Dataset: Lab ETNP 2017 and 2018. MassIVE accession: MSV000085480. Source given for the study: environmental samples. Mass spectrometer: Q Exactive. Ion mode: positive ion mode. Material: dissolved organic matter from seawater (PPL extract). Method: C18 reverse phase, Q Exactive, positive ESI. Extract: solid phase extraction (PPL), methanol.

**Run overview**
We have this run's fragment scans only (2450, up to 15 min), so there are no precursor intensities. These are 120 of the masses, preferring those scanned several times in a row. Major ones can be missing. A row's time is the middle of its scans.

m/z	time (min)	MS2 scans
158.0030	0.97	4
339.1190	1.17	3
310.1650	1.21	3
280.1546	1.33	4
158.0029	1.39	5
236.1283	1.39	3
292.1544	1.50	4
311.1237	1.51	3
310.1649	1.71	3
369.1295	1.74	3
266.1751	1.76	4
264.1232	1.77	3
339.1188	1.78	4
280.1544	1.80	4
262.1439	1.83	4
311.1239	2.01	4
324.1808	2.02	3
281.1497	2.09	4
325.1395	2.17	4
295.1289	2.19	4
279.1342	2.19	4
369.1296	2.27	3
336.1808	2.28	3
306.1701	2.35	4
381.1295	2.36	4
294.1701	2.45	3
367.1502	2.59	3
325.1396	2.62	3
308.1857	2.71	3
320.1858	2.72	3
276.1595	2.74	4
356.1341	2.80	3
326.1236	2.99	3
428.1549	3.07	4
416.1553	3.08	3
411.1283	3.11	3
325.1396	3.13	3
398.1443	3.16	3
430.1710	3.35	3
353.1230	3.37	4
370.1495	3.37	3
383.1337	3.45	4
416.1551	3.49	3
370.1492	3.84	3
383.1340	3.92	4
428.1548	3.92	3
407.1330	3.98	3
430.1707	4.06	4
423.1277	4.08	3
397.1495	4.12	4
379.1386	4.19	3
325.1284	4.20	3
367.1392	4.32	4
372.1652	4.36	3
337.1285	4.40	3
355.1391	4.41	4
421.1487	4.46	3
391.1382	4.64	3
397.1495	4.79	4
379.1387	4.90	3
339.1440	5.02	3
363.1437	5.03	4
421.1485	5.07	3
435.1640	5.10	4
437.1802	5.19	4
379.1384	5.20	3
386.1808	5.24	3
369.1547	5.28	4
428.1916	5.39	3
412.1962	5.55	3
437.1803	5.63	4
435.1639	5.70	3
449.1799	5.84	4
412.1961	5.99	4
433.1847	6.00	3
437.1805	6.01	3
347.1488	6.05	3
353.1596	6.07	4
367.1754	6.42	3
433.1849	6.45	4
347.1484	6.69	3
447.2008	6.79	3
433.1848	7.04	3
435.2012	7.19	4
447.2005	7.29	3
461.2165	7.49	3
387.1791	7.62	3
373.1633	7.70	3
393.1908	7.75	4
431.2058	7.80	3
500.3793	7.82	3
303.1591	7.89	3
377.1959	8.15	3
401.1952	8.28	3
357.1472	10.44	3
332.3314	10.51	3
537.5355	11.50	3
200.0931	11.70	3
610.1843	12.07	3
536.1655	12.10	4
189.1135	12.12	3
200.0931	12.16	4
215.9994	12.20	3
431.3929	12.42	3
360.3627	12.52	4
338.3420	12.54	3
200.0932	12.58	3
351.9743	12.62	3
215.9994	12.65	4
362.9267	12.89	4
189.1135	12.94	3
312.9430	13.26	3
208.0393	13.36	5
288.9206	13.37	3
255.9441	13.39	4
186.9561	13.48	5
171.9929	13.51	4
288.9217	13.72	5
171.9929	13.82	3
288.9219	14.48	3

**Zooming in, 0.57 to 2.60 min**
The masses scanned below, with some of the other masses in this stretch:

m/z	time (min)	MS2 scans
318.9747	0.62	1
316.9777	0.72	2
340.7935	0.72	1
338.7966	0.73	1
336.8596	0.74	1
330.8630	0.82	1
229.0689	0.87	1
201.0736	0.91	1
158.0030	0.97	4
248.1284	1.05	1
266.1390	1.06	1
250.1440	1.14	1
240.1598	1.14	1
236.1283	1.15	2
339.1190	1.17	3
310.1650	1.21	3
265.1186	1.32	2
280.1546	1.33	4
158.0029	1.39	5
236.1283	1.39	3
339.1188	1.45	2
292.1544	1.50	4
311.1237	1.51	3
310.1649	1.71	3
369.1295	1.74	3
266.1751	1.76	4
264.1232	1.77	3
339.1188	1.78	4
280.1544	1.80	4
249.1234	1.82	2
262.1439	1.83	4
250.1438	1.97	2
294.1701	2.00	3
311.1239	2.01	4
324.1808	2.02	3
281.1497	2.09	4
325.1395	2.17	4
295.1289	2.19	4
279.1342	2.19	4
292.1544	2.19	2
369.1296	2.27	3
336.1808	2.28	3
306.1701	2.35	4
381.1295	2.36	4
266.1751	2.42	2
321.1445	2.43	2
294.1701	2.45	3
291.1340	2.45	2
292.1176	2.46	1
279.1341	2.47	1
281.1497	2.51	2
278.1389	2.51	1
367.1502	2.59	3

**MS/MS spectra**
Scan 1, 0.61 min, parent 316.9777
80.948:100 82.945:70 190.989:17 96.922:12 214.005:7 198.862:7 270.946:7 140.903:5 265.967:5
Reads as inorganic or metal-containing ion.

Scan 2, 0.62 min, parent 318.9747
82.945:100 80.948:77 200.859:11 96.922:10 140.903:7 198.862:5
Reads as inorganic or metal-containing ion.

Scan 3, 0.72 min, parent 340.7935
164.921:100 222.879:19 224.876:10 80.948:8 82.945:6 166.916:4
Reads as inorganic or metal-containing ion.

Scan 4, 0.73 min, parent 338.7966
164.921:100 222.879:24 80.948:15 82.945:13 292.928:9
Reads as inorganic or metal-containing ion.

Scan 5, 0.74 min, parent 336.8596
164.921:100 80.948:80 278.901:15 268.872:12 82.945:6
Reads as inorganic or metal-containing ion.

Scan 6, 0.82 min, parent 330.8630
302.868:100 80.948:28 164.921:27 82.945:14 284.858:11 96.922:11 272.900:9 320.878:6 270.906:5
Reads as inorganic or metal-containing ion.

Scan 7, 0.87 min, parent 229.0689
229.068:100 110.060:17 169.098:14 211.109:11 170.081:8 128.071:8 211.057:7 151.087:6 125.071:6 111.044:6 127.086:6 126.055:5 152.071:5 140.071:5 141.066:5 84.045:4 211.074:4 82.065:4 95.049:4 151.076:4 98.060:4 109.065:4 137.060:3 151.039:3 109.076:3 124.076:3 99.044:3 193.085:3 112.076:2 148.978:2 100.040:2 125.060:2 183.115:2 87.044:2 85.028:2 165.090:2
Best ion formula, uncertain: C8H14NaO6+. This ion alone may not settle the call.

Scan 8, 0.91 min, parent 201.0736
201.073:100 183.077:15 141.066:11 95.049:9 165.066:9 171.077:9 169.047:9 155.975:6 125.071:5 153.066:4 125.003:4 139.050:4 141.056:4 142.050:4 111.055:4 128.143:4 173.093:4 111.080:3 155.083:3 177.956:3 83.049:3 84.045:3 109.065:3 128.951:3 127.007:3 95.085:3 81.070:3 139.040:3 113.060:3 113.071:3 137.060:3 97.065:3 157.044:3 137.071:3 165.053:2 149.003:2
Best ion formula, uncertain: C7H14NaO5+. This ion alone may not settle the call.

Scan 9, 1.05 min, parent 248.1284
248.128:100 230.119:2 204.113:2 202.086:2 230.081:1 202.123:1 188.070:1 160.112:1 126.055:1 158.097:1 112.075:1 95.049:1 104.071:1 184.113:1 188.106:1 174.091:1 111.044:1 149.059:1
Composition C14H18NO3+; not identified further.
Annotated peaks: 248.128 C14H18NO3+ (precursor); 230.119 C14H16NO2+; 202.123 C13H16NO+; 202.086 C12H12NO2+; 188.070 C11H10NO2+; 184.113 C13H14N+; 174.091 C11H12NO+; 160.112 C11H14N+; 158.097 C11H12N+; 149.059 C9H9O2+; 126.055 C6H8NO2+; 112.075 C6H10NO+; 111.044 C6H7O2+; 104.071 C4H10NO2+; 95.049 C6H7O+

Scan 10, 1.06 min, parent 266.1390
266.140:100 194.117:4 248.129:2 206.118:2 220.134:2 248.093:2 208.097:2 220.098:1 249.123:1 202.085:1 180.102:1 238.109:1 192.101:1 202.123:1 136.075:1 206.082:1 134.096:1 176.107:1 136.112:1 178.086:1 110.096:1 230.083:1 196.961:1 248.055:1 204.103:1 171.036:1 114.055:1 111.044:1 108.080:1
Composition C14H20NO4+; not identified further.
Annotated peaks: 266.140 C14H20NO4+ (precursor); 248.129 C14H18NO3+; 220.134 C13H18NO2+; 220.098 C12H14NO3+; 208.097 C11H14NO3+; 206.118 C12H16NO2+; 206.082 C11H12NO3+; 204.103 C12H14NO2+; 202.123 C13H16NO+; 194.117 C11H16NO2+; 192.101 C11H14NO2+; 180.102 C10H14NO2+; 178.086 C10H12NO2+; 176.107 C11H14NO+; 136.112 C9H14N+; 136.075 C8H10NO+; 134.096 C9H12N+; 114.055 C5H8NO2+; 111.044 C6H7O2+; 110.096 C7H12N+; 108.080 C7H10N+

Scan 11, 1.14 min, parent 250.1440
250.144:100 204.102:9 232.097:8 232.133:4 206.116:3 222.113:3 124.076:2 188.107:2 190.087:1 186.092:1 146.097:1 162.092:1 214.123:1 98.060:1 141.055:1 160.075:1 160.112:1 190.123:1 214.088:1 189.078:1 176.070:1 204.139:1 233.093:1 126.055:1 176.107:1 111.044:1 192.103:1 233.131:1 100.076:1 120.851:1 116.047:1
Composition C14H20NO3+; not identified further.
Annotated peaks: 250.144 C14H20NO3+ (precursor); 232.133 C14H18NO2+; 222.113 C12H16NO3+; 214.123 C14H16NO+; 204.139 C13H18NO+; 204.102 C12H14NO2+; 190.123 C12H16NO+; 190.087 C11H12NO2+; 189.078 C11H11NO2+•; 188.107 C12H14NO+; 186.092 C12H12NO+; 176.107 C11H14NO+; 162.092 C10H12NO+; 160.112 C11H14N+; 146.097 C10H12N+; 141.055 C7H9O3+; 126.055 C6H8NO2+; 124.076 C7H10NO+; 111.044 C6H7O2+; 100.076 C5H10NO+; 98.060 C5H8NO+

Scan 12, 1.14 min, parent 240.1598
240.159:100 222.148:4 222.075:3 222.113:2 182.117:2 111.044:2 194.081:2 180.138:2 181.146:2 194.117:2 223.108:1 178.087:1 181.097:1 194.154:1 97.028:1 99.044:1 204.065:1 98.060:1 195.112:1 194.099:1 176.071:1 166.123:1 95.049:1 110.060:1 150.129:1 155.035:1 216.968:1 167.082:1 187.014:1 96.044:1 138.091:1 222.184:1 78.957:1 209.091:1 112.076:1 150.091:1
Composition C13H22NO3+; not identified further.
Annotated peaks: 240.159 C13H22NO3+ (precursor); 222.148 C13H20NO2+; 194.154 C12H20NO+; 194.117 C11H16NO2+; 182.117 C10H16NO2+; 180.138 C11H18NO+; 178.087 C10H12NO2+; 166.123 C10H16NO+; 150.129 C10H16N+; 150.091 C9H12NO+; 138.091 C8H12NO+; 112.076 C6H10NO+; 111.044 C6H7O2+; 110.060 C6H8NO+; 99.044 C5H7O2+; 98.060 C5H8NO+; 97.028 C5H5O2+; 96.044 C5H6NO+; 95.049 C6H7O+

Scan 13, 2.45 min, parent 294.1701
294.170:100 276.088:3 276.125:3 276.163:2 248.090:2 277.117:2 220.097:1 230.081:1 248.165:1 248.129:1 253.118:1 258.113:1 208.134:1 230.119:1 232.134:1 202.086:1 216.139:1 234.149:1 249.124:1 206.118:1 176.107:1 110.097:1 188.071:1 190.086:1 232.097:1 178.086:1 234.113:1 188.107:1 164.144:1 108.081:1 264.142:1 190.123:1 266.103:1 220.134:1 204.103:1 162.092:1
Best ion formula, uncertain: C16H24NO4+.

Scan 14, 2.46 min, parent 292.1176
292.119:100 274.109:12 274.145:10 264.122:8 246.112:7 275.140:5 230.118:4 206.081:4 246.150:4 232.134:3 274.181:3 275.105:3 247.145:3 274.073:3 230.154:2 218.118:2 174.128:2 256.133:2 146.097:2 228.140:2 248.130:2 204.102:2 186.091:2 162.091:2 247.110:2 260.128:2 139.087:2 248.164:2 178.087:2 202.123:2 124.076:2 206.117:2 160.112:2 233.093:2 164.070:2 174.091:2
Best ion formula, uncertain: C15H18NO5+.

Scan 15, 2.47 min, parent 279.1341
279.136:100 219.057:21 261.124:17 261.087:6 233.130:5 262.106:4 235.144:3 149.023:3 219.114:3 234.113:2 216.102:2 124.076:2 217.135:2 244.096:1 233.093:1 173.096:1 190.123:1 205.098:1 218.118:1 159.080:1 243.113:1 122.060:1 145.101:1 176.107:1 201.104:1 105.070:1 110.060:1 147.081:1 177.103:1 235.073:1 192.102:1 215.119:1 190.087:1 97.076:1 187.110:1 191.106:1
Composition C14H19N2O4+; not identified further. A better scan would help confirm this.

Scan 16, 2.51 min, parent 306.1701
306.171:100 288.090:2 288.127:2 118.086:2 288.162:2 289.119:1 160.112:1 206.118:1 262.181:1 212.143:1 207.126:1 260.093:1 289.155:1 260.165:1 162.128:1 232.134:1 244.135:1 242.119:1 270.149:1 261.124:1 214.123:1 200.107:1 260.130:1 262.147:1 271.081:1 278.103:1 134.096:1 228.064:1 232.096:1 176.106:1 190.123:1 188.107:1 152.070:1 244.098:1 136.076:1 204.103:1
Best ion formula, uncertain: C17H24NO4+.
Annotated peaks: 306.171 C17H24NO4+ (precursor); 270.149 C17H20NO2+; 262.181 C16H24NO2+; 260.165 C16H22NO2+; 244.098 C14H14NO3+; 242.119 C15H16NO2+; 232.134 C14H18NO2+; 232.096 C13H14NO3+; 214.123 C14H16NO+; 212.143 C15H18N+; 207.126 C12H17NO2+•; 206.118 C12H16NO2+; 200.107 C13H14NO+; 190.123 C12H16NO+; 188.107 C12H14NO+; 162.128 C11H16N+; 160.112 C11H14N+; 152.070 C8H10NO2+; 136.076 C8H10NO+; 134.096 C9H12N+; 118.086 C5H12NO2+

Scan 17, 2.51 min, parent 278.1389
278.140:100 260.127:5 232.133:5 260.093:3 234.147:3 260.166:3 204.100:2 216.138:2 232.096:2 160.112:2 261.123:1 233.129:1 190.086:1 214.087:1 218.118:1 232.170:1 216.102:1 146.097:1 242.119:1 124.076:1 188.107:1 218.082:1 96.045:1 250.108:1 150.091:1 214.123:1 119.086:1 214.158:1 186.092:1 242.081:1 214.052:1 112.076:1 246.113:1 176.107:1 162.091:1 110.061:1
Composition C15H20NO4+; not identified further.
Annotated peaks: 278.140 C15H20NO4+ (precursor); 250.108 C13H16NO4+; 246.113 C14H16NO3+; 232.133 C14H18NO2+; 232.096 C13H14NO3+; 218.118 C13H16NO2+; 218.082 C12H12NO3+; 216.138 C14H18NO+; 216.102 C13H14NO2+; 214.123 C14H16NO+; 214.087 C13H12NO2+; 190.086 C11H12NO2+; 188.107 C12H14NO+; 186.092 C12H12NO+; 176.107 C11H14NO+; 162.091 C10H12NO+; 160.112 C11H14N+; 150.091 C9H12NO+; 146.097 C10H12N+; 124.076 C7H10NO+; 119.086 C9H11+; 112.076 C6H10NO+; 110.061 C6H8NO+; 96.045 C5H6NO+

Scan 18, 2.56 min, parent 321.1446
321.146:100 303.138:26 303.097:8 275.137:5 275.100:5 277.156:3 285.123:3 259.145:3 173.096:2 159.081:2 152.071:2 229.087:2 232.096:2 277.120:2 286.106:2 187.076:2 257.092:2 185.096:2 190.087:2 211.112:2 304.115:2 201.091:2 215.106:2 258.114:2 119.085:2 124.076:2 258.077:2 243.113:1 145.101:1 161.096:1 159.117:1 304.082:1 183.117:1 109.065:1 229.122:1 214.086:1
Composition C16H21N2O5+; not identified further. A better scan would help confirm this.

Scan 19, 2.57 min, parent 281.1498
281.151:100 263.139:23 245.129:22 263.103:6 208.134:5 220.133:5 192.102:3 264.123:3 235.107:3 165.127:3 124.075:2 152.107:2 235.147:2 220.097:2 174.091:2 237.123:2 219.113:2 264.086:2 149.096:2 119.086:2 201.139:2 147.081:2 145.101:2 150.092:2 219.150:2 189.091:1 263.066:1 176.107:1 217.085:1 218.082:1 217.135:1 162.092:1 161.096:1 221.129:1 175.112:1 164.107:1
Composition C14H21N2O4+; not identified further. A better scan would help confirm this.
Annotated peaks: 281.151 C14H21N2O4+ (precursor); 264.123 C14H18NO4+; 263.139 C14H19N2O3+; 245.129 C14H17N2O2+; 237.123 C12H17N2O3+; 235.107 C12H15N2O3+; 221.129 C12H17N2O2+; 220.133 C13H18NO2+; 220.097 C12H14NO3+; 219.150 C13H19N2O+; 219.113 C12H15N2O2+; 218.082 C12H12NO3+; 217.085 C13H13O3+; 208.134 C12H18NO2+; 201.139 C13H17N2+; 192.102 C11H14NO2+; 189.091 C12H13O2+; 176.107 C11H14NO+; 175.112 C12H15O+; 174.091 C11H12NO+; 165.127 C11H17O+; 164.107 C10H14NO+; 162.092 C10H12NO+; 161.096 C11H13O+; 152.107 C9H14NO+; 150.092 C9H12NO+; 149.096 C10H13O+; 147.081 C10H11O+; 145.101 C11H13+; 124.075 C7H10NO+; 119.086 C9H11+

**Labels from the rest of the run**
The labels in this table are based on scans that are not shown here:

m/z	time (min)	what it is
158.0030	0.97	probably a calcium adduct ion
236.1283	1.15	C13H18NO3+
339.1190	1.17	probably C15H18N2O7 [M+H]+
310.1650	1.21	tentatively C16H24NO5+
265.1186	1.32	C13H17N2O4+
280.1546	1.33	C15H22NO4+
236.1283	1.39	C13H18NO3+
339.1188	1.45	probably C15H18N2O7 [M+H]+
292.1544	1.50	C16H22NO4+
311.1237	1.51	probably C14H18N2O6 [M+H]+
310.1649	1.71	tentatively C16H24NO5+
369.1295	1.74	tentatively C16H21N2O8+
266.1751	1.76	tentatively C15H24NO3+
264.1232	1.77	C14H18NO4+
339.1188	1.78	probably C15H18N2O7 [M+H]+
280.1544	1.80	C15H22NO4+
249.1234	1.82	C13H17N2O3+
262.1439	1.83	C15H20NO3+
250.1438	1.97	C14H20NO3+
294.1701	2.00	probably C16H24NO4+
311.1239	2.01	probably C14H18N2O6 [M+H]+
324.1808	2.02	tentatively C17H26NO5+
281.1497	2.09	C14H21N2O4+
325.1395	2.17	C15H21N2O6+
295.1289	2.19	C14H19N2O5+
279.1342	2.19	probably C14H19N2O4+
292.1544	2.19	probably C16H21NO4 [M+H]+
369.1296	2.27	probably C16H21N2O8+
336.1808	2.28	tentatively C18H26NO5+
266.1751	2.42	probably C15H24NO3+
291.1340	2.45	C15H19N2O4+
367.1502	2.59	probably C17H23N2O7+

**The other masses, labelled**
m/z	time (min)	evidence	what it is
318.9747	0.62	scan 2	probably an inorganic or metal-containing ion
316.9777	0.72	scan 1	probably an inorganic or metal-containing ion
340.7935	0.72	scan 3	probably an inorganic or metal-containing ion
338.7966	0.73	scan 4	probably an inorganic or metal-containing ion
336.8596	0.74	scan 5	probably an inorganic or metal-containing ion
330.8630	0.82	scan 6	probably an inorganic or metal-containing ion
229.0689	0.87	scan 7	tentatively C8H14NaO6+
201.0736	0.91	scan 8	tentatively C7H14NaO5+
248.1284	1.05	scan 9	C14H18NO3+
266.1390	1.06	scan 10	C14H20NO4+
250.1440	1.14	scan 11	C14H20NO3+
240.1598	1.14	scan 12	C13H22NO3+
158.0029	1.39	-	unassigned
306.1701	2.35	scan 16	tentatively C17H24NO4+
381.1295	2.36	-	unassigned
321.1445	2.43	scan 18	probably C16H21N2O5+
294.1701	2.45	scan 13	tentatively C16H24NO4+
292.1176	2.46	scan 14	tentatively C15H18NO5+
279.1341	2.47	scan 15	probably C14H19N2O4+
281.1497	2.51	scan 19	probably C14H21N2O4+
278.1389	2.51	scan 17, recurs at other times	C15H20NO4+ (perhaps background, or a peak's tail)